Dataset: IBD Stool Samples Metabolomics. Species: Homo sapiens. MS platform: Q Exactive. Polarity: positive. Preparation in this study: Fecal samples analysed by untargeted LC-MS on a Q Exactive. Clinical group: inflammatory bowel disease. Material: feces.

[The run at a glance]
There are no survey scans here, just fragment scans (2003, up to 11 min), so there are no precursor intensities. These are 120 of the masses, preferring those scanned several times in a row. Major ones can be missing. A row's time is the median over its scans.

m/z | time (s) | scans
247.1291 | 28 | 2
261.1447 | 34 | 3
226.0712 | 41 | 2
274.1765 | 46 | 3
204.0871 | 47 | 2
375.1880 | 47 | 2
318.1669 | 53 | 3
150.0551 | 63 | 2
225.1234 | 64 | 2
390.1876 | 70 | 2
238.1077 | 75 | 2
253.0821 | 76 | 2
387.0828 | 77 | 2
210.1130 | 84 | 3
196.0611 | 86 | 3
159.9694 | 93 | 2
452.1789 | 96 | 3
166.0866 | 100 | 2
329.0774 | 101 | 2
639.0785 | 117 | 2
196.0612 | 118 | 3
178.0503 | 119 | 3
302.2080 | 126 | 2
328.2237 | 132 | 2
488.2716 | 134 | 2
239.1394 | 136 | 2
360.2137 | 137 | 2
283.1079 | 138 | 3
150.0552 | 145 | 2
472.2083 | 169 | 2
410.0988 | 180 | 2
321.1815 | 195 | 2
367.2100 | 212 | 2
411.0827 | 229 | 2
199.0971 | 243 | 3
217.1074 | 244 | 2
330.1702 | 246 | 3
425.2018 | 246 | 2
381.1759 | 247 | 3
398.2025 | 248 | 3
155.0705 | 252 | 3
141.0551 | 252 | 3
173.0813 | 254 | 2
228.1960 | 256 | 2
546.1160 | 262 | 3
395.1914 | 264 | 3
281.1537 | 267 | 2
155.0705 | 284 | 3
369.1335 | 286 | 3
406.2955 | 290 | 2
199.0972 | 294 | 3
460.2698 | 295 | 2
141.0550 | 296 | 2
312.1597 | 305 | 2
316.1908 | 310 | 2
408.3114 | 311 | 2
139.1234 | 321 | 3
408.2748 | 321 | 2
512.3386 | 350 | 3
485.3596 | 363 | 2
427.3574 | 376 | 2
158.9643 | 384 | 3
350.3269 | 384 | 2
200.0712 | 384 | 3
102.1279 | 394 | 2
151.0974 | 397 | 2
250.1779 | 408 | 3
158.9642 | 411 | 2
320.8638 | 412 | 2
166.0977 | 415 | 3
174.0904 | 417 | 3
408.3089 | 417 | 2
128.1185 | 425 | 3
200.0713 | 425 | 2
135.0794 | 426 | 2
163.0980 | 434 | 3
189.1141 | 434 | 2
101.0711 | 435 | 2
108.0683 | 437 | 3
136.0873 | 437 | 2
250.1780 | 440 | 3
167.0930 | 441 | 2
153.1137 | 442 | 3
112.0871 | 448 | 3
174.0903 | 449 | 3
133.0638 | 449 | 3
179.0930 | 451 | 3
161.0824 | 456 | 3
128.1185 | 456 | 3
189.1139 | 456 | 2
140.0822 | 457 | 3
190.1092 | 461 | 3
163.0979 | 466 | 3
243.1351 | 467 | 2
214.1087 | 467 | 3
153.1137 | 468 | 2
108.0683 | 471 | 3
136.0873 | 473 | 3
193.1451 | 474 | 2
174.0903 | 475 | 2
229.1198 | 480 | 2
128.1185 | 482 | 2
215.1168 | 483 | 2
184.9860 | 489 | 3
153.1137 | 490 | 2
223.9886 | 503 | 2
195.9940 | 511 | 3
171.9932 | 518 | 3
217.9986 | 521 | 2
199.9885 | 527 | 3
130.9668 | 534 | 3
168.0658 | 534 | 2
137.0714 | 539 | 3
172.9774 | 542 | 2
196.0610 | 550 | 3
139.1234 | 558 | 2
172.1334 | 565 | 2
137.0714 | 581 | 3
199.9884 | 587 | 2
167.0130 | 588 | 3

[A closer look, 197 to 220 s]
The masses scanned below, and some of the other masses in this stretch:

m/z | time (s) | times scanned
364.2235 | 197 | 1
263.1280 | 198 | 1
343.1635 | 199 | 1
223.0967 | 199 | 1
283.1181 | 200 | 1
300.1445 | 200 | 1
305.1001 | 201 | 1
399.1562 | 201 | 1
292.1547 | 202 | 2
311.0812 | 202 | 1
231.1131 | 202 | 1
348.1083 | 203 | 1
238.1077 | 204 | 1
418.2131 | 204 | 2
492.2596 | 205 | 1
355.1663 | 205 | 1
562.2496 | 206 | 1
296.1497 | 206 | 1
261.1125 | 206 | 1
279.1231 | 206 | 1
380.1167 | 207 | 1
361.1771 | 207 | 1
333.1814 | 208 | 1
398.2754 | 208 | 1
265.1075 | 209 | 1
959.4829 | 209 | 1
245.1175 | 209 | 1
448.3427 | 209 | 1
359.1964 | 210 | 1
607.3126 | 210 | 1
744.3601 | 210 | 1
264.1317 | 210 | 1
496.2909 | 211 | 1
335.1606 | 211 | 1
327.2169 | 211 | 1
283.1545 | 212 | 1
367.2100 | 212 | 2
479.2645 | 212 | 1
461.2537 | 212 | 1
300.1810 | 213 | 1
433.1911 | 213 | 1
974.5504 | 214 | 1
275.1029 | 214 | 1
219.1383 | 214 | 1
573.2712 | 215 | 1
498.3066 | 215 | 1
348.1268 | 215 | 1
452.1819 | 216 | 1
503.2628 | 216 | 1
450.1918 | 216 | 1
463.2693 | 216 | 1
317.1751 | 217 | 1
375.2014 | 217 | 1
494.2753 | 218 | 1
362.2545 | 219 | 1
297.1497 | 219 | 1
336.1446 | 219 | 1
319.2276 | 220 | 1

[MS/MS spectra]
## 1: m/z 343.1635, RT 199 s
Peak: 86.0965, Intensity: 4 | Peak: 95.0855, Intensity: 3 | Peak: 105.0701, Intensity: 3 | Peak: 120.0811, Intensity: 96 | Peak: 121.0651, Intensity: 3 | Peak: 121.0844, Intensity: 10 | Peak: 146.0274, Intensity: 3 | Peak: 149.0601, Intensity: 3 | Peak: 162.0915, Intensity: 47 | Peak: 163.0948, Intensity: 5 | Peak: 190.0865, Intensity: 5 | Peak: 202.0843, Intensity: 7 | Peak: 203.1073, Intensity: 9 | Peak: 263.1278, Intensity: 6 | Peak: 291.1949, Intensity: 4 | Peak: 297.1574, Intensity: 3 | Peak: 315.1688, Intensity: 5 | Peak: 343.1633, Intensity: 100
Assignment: Tentative composition C17H24N2NaO4+. This scan alone may not settle the call. Confidence 0.79.
Fragment ions: 86.0965 C5H12N+; 120.0811 C8H10N+; 162.0915 C10H12NO+; 190.0865 C11H12NO2+; 202.0843 C10H13NNaO2+; 203.1073 C13H15O2+; 263.1278 C15H19O4+ (loss of C2H5N2Na); 315.1688 C16H24N2NaO3+ (loss of CO); 343.1633 precursor

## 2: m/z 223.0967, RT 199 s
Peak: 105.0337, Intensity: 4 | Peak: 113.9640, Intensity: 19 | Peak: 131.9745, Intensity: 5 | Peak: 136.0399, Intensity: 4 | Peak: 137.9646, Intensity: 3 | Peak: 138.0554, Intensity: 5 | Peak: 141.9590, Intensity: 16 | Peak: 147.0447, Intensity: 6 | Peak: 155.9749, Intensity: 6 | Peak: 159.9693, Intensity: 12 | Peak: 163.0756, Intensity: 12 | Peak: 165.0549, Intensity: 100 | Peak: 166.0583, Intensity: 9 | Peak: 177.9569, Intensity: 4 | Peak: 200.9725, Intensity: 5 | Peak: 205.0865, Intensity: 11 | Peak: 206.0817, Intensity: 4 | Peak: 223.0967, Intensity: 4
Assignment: Likely formula C12H14O4 ([M+H]+, ion C12H15O4+). Confidence 0.82.
Fragment ions: 147.0447 C9H7O2+ (loss of C3H8O2); 163.0756 C10H11O2+ (loss of C2H4O2); 165.0549 C9H9O3+ (loss of C3H6O); 205.0865 C12H13O3+ (loss of H2O); 223.0967 precursor

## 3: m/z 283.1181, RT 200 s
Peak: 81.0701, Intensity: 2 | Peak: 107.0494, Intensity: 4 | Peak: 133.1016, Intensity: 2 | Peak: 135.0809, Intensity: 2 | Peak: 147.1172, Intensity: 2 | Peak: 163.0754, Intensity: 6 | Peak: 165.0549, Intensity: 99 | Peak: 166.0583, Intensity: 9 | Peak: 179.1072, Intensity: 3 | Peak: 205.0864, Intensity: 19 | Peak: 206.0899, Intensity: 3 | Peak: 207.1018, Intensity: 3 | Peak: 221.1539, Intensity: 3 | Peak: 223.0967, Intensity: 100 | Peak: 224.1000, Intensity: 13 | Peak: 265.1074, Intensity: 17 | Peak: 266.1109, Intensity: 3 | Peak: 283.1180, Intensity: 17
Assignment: Tentative composition C14H19O6+. Confidence 0.84.
Fragment ions: 163.0754 C10H11O2+; 165.0549 C9H9O3+; 205.0864 C12H13O3+ (loss of C2H6O3); 223.0967 C12H15O4+ (loss of C2H4O2); 265.1074 C14H17O5+ (loss of H2O); 283.1180 precursor

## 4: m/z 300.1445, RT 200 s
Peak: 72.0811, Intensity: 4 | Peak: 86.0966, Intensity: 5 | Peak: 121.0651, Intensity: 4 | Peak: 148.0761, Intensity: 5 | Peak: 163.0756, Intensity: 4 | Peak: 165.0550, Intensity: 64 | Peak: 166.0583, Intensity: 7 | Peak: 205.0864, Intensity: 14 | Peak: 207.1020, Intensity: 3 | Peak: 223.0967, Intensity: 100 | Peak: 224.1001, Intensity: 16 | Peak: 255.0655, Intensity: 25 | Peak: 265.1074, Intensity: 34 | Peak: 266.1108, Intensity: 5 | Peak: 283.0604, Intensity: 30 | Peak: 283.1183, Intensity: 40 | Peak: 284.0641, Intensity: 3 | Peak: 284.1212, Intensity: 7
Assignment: Composition C14H22NO6+; not identified further. Confidence 1.00.
Fragment ions: 165.0550 C9H9O3+; 205.0864 C12H13O3+; 223.0967 C12H15O4+ (loss of C2H7NO2); 265.1074 C14H17O5+ (loss of H2O + NH3); 283.1183 C14H19O6+ (loss of NH3)

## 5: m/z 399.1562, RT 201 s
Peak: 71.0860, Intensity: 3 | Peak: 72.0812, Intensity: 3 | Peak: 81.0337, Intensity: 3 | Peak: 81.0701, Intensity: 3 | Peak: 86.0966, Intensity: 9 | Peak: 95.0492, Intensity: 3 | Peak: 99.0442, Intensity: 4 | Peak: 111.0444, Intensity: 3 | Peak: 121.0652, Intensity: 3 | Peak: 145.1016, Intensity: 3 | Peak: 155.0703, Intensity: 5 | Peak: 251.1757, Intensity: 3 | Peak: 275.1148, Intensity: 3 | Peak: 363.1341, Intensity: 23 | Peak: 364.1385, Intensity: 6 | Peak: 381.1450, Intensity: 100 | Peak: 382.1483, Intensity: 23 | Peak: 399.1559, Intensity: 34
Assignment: Mass differences fit H2O to 381.1450. Fragments with one fitting formula: 155.0703 C8H11O3+, 86.0966 C5H12N+. Formula candidates: C21H23N2O6+ 0.40.

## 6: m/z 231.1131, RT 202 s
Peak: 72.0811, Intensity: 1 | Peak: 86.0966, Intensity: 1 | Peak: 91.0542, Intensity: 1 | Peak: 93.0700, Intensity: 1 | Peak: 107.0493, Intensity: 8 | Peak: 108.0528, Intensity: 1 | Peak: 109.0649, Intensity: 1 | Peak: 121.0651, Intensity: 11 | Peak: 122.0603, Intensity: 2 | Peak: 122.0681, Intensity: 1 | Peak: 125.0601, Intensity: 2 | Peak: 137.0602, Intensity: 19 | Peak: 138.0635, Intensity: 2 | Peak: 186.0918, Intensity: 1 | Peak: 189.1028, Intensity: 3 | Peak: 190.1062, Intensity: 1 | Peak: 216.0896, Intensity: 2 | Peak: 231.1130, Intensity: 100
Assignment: Likely formula C13H14N2O2 ([M+H]+, ion C13H15N2O2+). Confidence 0.71.
Fragment ions: 72.0811 C4H10N+; 93.0700 C7H9+; 107.0493 C7H7O+; 109.0649 C7H9O+; 121.0651 C8H9O+; 122.0603 C7H8NO+; 125.0601 C7H9O2+; 137.0602 C8H9O2+ (loss of C5H6N2); 186.0918 C12H12NO+ (loss of CH3NO); 189.1028 C11H13N2O+ (loss of C2H2O); 216.0896 C12H12N2O2+•; 231.1130 precursor

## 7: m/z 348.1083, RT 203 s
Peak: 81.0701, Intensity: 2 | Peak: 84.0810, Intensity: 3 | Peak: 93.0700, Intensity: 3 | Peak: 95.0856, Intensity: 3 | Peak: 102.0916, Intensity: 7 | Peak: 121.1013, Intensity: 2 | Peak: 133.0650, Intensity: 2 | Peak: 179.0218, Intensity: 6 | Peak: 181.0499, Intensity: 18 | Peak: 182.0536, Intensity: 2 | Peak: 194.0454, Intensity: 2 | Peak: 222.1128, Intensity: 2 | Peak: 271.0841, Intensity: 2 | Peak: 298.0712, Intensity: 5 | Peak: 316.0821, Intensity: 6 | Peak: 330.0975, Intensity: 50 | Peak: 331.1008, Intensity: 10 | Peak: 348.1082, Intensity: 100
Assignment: Likely formula C17H17NO7 ([M+H]+, ion C17H18NO7+). Confidence 0.84.
Fragment ions: 81.0701 C6H9+; 84.0810 C5H10N+; 93.0700 C7H9+; 95.0856 C7H11+; 102.0916 C5H12NO+; 121.1013 C9H13+; 179.0218 C8H5NO4+•; 181.0499 C9H9O4+; 194.0454 C9H8NO4+; 298.0712 C16H12NO5+; 316.0821 C16H14NO6+ (loss of CH4O); 330.0975 C17H16NO6+ (loss of H2O); 348.1082 precursor

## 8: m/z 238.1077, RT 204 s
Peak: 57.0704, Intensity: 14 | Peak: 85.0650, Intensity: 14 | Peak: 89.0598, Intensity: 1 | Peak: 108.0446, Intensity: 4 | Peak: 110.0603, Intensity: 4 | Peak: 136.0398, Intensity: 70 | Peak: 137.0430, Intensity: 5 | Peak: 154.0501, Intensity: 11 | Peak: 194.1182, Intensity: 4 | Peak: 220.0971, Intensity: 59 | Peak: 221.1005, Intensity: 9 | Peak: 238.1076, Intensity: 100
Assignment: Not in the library, but it fragments like N-Acetyl Mesalazine (CC(=O)Nc1ccc(O)c(C(=O)O)c1) offset by +42.0470 = +C3H6. That gives C12H15NO4 ([M+H]+). The scaffold is a hypothesis.
Fragment ions: 108.0446 C6H6NO+; 136.0398 C7H6NO2+; 154.0501 C7H8NO3+ (loss of C5H8O); 194.1182 C11H16NO2+ (loss of CO2); 220.0971 C12H14NO3+ (loss of H2O); 238.1076 precursor

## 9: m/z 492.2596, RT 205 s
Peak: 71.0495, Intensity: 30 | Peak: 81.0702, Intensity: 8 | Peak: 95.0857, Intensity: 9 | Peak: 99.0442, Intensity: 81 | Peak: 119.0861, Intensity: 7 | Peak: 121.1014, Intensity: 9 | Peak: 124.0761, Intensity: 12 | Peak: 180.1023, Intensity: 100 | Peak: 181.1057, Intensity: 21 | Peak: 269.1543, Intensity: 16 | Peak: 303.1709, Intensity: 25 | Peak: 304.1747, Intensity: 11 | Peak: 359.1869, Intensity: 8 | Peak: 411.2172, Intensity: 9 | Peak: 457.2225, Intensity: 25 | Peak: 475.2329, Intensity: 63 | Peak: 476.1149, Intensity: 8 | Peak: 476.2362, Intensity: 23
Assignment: Tentative composition C26H38NO8+. Confidence 0.86.
Fragment ions: 71.0495 C4H7O+; 81.0702 C6H9+; 95.0857 C7H11+; 99.0442 C5H7O2+; 119.0861 C9H11+; 121.1014 C9H13+; 180.1023 C10H14NO2+; 269.1543 C18H21O2+; 359.1869 C21H27O5+; 411.2172 C25H31O5+; 457.2225 C26H33O7+ (loss of H2O + NH3); 475.2329 C26H35O8+ (loss of NH3)

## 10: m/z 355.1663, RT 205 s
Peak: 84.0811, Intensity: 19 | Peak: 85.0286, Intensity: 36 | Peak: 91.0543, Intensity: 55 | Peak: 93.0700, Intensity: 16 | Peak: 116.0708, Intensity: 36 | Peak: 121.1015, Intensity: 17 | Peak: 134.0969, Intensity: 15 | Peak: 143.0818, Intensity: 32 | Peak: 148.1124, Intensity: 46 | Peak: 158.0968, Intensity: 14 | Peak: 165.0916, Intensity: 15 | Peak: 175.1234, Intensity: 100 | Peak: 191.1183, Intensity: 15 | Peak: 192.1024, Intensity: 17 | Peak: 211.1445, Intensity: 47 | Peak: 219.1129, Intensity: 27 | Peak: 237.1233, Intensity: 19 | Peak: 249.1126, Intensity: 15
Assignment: Fragments with one fitting formula: 165.0916 C10H13O2+, 158.0968 C11H12N+, 148.1124 C10H14N+, 143.0818 C6H11N2O2+, 134.0969 C9H12N+, 121.1015 C9H13+, 116.0708 C5H10NO2+, 93.0700 C7H9+, 91.0543 C7H7+, 85.0286 C4H5O2+, 84.0811 C5H10N+. Formula candidates: C20H23N2O4+ 0.35.

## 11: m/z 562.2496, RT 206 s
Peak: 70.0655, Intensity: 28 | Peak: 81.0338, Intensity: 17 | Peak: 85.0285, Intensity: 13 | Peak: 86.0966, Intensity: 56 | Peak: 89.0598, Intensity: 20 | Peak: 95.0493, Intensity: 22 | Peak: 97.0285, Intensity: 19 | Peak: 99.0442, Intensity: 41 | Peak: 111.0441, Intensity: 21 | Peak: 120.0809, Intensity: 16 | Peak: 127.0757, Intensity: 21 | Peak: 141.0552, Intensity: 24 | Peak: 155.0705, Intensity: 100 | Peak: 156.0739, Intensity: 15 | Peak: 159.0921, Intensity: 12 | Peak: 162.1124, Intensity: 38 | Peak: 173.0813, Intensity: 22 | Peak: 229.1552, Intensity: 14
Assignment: Tentative composition C25H40NO13+. Confidence 0.59.
Fragment ions: 70.0655 C4H8N+; 81.0338 C5H5O+; 85.0285 C4H5O2+; 86.0966 C5H12N+; 89.0598 C4H9O2+; 95.0493 C6H7O+; 97.0285 C5H5O2+; 99.0442 C5H7O2+; 111.0441 C6H7O2+; 120.0809 C8H10N+; 127.0757 C7H11O2+; 141.0552 C7H9O3+; 155.0705 C8H11O3+; 162.1124 C7H16NO3+; 173.0813 C8H13O4+

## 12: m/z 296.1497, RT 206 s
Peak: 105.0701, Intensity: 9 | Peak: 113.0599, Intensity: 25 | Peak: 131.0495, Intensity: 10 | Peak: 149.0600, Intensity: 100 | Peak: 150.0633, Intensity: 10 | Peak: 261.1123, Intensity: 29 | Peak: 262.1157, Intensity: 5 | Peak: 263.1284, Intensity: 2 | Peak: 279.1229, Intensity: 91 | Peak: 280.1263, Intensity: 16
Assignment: Likely formula C15H18O5 ([M+NH4]+, ion C15H22NO5+). Confidence 0.99.
Fragment ions: 105.0701 C8H9+; 113.0599 C6H9O2+; 131.0495 C9H7O+; 149.0600 C9H9O2+; 261.1123 C15H17O4+ (loss of H2O + NH3); 279.1229 C15H19O5+ (loss of NH3)
Ranked candidates for C15H18O5 [M+NH4]+: CC(CC(=O)CC(C)c1ccc(C(=O)O)cc1)C(=O)O (in silico): 12%; not listed: 88%

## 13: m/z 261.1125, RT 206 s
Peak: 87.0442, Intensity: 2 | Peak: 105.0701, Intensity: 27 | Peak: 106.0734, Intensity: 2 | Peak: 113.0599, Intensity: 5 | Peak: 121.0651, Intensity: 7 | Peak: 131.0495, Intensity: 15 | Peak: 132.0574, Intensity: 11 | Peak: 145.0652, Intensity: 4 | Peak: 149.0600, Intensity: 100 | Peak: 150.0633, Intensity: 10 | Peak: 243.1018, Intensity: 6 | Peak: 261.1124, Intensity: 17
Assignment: Appears at about the same time as scan 12, and together they fit one molecule, C15H18O5, as [M+NH4]+ there and [M+H-H2O]+ here. So this ion is probably C15H17O4+.
Fragment ions: 105.0701 C8H9+; 113.0599 C6H9O2+; 121.0651 C8H9O+; 131.0495 C9H7O+; 132.0574 C9H8O+•; 145.0652 C10H9O+; 149.0600 C9H9O2+; 243.1018 C15H15O3+ (loss of H2O); 261.1124 precursor

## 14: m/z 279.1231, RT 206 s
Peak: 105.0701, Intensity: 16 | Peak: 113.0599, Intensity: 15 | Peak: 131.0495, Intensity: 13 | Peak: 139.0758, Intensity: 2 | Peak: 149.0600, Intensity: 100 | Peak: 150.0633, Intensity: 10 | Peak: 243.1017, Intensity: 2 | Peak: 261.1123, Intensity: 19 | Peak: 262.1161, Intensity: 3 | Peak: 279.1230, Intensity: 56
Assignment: Comes out with scan 12, and the two masses fit one molecule, C15H18O5, as [M+NH4]+ there and [M+H]+ here. The ion is then C15H19O5+.
Fragment ions: 105.0701 C8H9+; 113.0599 C6H9O2+; 131.0495 C9H7O+; 149.0600 C9H9O2+; 261.1123 C15H17O4+ (loss of H2O); 279.1230 precursor

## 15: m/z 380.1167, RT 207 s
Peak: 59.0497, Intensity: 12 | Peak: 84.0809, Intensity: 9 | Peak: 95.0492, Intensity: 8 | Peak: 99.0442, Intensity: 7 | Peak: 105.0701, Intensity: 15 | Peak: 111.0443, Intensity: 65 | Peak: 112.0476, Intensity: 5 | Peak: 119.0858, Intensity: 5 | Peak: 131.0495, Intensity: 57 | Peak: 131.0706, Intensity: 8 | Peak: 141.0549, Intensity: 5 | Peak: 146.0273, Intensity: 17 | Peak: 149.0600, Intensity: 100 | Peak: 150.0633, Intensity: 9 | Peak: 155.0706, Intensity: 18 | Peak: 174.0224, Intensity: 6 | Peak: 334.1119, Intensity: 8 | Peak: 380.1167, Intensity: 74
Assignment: Tentative composition C18H22NO6S+. Confidence 0.76.
Fragment ions: 59.0497 C3H7O+; 84.0809 C5H10N+; 95.0492 C6H7O+; 99.0442 C5H7O2+; 105.0701 C8H9+; 111.0443 C6H7O2+; 119.0858 C9H11+; 131.0495 C9H7O+; 131.0706 C6H11O3+; 141.0549 C7H9O3+; 146.0273 C5H8NO2S+; 149.0600 C9H9O2+; 155.0706 C8H11O3+; 174.0224 C6H8NO3S+; 334.1119 C17H20NO4S+ (loss of CH2O2); 380.1167 precursor

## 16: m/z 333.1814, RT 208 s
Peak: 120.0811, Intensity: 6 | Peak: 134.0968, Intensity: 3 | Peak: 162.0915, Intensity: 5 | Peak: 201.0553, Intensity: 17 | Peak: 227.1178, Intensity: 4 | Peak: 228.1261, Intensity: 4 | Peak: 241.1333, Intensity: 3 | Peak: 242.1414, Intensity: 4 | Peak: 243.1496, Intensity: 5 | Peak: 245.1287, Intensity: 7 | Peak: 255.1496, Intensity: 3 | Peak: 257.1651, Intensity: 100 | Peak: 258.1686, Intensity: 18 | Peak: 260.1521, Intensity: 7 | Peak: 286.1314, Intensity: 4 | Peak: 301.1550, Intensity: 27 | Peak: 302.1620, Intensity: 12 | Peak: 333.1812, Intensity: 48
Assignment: Likely formula C18H24N2O4 ([M+H]+, ion C18H25N2O4+). Confidence 0.97.
Fragment ions: 120.0811 C8H10N+; 162.0915 C10H12NO+; 201.0553 C12H9O3+; 243.1496 C15H19N2O+ (loss of C3H6O3); 245.1287 C14H17N2O2+ (loss of C4H8O2); 257.1651 C16H21N2O+ (loss of C2H4O3); 301.1550 C17H21N2O3+ (loss of CH4O); 333.1812 precursor

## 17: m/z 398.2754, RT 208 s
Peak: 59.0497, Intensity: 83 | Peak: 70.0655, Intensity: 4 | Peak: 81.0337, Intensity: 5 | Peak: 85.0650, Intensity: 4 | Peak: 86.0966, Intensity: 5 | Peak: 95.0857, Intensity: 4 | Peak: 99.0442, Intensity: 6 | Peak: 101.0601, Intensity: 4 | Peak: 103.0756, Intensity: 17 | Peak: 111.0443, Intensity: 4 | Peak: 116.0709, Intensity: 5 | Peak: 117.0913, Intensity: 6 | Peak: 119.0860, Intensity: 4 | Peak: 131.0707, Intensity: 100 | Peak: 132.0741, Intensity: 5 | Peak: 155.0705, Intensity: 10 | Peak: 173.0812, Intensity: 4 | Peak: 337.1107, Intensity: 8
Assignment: Likely formula C18H36O8 ([M+NH4]+, ion C18H40NO8+). Confidence 0.95. Class: Organooxygen compounds.
Fragment ions: 59.0497 C3H7O+; 81.0337 C5H5O+; 85.0650 C5H9O+; 99.0442 C5H7O2+; 103.0756 C5H11O2+; 117.0913 C6H13O2+; 119.0860 C9H11+; 131.0707 C6H11O3+; 155.0705 C8H11O3+; 173.0812 C8H13O4+
Ranked candidates for C18H36O8 [M+NH4]+: CC(O)COC(C)COC(C)COC(C)COC(C)COC(C)C(=O)O (in silico): 20%; CC(O)COC(C)COC(C)COC(C)C(=O)OC(C)COC(C)CO: 3%; not listed: 77%

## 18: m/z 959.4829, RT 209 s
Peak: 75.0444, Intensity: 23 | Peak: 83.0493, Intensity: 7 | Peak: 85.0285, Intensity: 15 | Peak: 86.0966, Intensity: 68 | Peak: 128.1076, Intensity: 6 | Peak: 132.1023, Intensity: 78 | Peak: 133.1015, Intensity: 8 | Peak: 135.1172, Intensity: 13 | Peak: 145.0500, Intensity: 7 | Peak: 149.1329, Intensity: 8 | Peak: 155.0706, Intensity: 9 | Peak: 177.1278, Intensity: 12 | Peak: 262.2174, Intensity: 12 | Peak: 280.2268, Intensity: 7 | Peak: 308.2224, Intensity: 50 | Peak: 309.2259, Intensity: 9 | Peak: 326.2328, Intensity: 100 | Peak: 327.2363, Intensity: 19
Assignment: Fragments with one fitting formula: 155.0706 C8H11O3+, 149.1329 C11H17+, 145.0500 C6H9O4+, 135.1172 C10H15+, 133.1015 C10H13+, 132.1023 C6H14NO2+, 128.1076 C7H14NO+, 86.0966 C5H12N+, 85.0285 C4H5O2+, 83.0493 C5H7O+, 75.0444 C3H7O2+.

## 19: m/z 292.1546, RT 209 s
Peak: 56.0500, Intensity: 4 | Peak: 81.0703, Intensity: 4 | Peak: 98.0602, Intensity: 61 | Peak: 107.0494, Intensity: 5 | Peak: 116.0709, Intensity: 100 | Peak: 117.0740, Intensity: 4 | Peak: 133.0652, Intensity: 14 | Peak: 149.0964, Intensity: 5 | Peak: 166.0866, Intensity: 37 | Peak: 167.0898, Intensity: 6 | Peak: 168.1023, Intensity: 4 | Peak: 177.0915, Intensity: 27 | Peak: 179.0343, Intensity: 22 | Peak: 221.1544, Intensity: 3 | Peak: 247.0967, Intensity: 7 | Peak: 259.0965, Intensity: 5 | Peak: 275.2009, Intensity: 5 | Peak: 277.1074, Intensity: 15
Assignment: Composition C16H22NO4+; not identified further. Confidence 0.98.
Fragment ions: 98.0602 C5H8NO+; 107.0494 C7H7O+; 116.0709 C5H10NO2+; 133.0652 C9H9O+; 149.0964 C10H13O+; 166.0866 C9H12NO2+; 168.1023 C9H14NO2+; 177.0915 C11H13O2+; 179.0343 C9H7O4+; 247.0967 C14H15O4+ (loss of C2H7N)

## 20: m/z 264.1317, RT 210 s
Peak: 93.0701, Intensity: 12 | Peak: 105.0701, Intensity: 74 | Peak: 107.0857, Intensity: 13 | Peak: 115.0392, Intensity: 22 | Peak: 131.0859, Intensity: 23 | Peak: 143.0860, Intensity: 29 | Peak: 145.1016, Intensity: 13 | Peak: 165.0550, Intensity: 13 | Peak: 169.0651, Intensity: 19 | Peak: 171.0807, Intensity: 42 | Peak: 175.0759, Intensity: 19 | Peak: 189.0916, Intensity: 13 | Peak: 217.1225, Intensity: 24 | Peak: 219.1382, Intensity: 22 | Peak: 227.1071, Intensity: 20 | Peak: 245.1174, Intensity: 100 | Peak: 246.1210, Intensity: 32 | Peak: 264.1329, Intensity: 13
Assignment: Fragments with one fitting formula: 115.0392 C5H7O3+, 107.0857 C8H11+, 105.0701 C8H9+, 93.0701 C7H9+.

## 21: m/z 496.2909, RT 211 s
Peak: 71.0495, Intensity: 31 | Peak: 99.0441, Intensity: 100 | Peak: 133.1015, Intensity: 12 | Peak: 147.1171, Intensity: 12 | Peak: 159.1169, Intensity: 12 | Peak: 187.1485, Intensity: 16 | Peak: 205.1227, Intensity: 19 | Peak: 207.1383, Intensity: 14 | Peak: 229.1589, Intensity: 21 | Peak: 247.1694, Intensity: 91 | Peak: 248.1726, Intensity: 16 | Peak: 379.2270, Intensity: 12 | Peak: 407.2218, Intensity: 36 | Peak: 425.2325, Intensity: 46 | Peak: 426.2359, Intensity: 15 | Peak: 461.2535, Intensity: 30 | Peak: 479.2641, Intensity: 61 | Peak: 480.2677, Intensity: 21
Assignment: Likely formula C26H38O8 ([M+NH4]+, ion C26H42NO8+). Confidence 0.98.
Fragment ions: 71.0495 C4H7O+; 99.0441 C5H7O2+; 133.1015 C10H13+; 147.1171 C11H15+; 159.1169 C12H15+; 187.1485 C14H19+; 205.1227 C13H17O2+; 207.1383 C13H19O2+; 229.1589 C16H21O+; 247.1694 C16H23O2+; 379.2270 C25H31O3+; 407.2218 C26H31O4+; 425.2325 C26H33O5+; 461.2535 C26H37O7+ (loss of H2O + NH3); 479.2641 C26H39O8+ (loss of NH3)

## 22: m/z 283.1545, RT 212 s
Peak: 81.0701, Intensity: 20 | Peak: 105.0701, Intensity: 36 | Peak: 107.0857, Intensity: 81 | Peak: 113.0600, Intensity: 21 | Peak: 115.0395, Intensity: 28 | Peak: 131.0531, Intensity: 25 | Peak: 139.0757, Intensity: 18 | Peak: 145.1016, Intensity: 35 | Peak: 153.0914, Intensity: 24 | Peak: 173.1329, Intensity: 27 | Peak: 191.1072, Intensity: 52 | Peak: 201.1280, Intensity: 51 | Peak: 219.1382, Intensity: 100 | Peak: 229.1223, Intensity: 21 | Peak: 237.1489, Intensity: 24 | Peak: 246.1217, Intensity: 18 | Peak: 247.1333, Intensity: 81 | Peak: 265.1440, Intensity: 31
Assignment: Composition C15H23O5+; not identified further. Confidence 1.00. Class: Prenol lipids.
Fragment ions: 81.0701 C6H9+; 105.0701 C8H9+; 107.0857 C8H11+; 113.0600 C6H9O2+; 115.0395 C5H7O3+; 139.0757 C8H11O2+; 145.1016 C11H13+; 153.0914 C9H13O2+; 173.1329 C13H17+; 191.1072 C12H15O2+ (loss of C3H8O3); 201.1280 C14H17O+; 219.1382 C14H19O2+ (loss of CH2O2 + H2O); 229.1223 C15H17O2+ (loss of 3 H2O); 237.1489 C14H21O3+ (loss of CH2O2); 247.1333 C15H19O3+ (loss of 2 H2O); 265.1440 C15H21O4+ (loss of H2O)

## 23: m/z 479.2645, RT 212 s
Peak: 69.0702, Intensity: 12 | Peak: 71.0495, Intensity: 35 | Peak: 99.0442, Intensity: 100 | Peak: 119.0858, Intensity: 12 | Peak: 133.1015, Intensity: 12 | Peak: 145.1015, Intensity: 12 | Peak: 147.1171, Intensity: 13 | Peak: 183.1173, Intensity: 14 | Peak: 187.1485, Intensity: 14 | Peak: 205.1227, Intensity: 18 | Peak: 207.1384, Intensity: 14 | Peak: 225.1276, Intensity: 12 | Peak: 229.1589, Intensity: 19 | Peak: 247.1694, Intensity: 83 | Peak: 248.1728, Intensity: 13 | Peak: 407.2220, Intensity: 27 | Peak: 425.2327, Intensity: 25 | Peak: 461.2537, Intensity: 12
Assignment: Comes out with scan 21, and the two masses fit one molecule, C26H38O8, as [M+NH4]+ there and [M+H]+ here. That would make the ion C26H39O8+.
Fragment ions: 69.0702 C5H9+; 71.0495 C4H7O+; 99.0442 C5H7O2+; 119.0858 C9H11+; 133.1015 C10H13+; 145.1015 C11H13+; 147.1171 C11H15+; 183.1173 C14H15+; 187.1485 C14H19+; 205.1227 C13H17O2+; 207.1384 C13H19O2+; 225.1276 C16H17O+; 229.1589 C16H21O+; 247.1694 C16H23O2+; 407.2220 C26H31O4+; 425.2327 C26H33O5+ (loss of 3 H2O); 461.2537 C26H37O7+ (loss of H2O)

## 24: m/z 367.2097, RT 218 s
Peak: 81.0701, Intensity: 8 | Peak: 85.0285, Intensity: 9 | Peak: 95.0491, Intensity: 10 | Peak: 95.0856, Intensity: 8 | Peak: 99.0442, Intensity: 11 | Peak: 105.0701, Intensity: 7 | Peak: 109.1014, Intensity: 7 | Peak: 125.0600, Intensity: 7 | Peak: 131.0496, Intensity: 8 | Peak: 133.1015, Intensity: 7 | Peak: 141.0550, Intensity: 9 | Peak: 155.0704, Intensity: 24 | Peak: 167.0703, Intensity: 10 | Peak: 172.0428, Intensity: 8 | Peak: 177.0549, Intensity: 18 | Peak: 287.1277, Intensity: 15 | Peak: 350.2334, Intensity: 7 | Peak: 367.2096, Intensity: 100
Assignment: Likely formula C18H32O6 ([M+Na]+, ion C18H32NaO6+). Another ion of the same compound would help confirm this. Confidence 0.91.
Fragment ions: 81.0701 C6H9+; 85.0285 C4H5O2+; 95.0491 C6H7O+; 95.0856 C7H11+; 99.0442 C5H7O2+; 105.0701 C8H9+; 109.1014 C8H13+; 125.0600 C7H9O2+; 131.0496 C9H7O+; 133.1015 C10H13+; 141.0550 C7H9O3+; 155.0704 C8H11O3+; 167.0703 C9H11O3+; 177.0549 C10H9O3+; 367.2096 precursor

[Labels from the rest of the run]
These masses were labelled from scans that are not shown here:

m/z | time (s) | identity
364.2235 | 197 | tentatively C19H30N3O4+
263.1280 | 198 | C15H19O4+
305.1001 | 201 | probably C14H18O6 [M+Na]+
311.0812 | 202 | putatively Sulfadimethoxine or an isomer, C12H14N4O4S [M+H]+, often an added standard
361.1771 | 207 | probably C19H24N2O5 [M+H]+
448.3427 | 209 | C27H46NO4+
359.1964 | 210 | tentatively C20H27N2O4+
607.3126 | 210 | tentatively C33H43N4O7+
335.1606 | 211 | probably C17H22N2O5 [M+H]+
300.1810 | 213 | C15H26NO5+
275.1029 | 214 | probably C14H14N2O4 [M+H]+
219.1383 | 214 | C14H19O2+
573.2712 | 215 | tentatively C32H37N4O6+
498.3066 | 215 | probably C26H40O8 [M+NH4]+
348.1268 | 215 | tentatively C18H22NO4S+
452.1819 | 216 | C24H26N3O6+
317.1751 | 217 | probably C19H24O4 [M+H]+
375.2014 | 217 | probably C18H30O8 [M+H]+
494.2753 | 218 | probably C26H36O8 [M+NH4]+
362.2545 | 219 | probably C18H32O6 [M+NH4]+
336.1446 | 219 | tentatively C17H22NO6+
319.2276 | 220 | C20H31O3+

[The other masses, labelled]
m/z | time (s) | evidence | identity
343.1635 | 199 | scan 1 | tentatively C17H24N2NaO4+
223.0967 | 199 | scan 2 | probably C12H14O4 [M+H]+
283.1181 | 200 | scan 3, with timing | probably [M+H]+ of the molecule that gives 305.1001 (C14H18O6)
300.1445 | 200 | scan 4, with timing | probably [M+NH4]+ of the molecule that gives 305.1001 (C14H18O6)
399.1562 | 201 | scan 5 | not assigned
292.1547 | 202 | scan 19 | C16H22NO4+
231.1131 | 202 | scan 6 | probably C13H14N2O2 [M+H]+
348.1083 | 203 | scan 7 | probably C17H17NO7 [M+H]+
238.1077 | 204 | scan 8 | probably C12H15NO4 [M+H]+
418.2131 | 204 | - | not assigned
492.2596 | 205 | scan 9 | tentatively C26H38NO8+
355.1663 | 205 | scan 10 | not assigned
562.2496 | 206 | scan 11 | tentatively C25H40NO13+
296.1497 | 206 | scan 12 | probably C15H18O5 [M+NH4]+
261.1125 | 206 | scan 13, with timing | probably [M+H-H2O]+ of the molecule that gives 296.1497 (C15H18O5)
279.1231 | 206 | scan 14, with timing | probably [M+H]+ of the molecule that gives 296.1497 (C15H18O5)
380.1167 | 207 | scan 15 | tentatively C18H22NO6S+
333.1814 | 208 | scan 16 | probably C18H24N2O4 [M+H]+
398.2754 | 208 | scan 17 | probably C18H36O8 [M+NH4]+
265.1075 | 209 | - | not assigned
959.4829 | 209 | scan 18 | not assigned
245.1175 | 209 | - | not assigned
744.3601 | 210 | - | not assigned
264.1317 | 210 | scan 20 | not assigned
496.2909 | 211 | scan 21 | probably C26H38O8 [M+NH4]+
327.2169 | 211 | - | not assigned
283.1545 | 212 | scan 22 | C15H23O5+
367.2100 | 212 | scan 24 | probably C18H32O6 [M+Na]+
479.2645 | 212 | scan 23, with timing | probably [M+H]+ of the molecule that gives 496.2909 (C26H38O8)
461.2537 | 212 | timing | probably [M+H-H2O]+ of the molecule that gives 496.2909 (C26H38O8)
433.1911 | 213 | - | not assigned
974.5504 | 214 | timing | probably [2M+NH4]+ of the molecule that gives 496.2909 (C26H38O8)
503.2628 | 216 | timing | probably [M+Na]+ of the molecule that gives 498.3066 (C26H40O8)
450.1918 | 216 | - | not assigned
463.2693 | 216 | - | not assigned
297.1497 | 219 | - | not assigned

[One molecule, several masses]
- At 201 s, 3 masses probably come from one molecule, C14H18O6: 305.1001 [M+Na]+, 283.1181 [M+H]+ and 300.1445 [M+NH4]+.
- At 206 s, 3 masses probably come from one molecule, C15H18O5: 296.1497 [M+NH4]+, 279.1231 [M+H]+ and 261.1125 [M+H-H2O]+.
- At 211 s, 4 masses probably come from one molecule, C26H38O8: 496.2909 [M+NH4]+, 479.2645 [M+H]+, 461.2537 [M+H-H2O]+ and 974.5504 [2M+NH4]+.
- At 215 s, 2 masses probably come from one molecule, C26H40O8: 498.3066 [M+NH4]+ and 503.2628 [M+Na]+.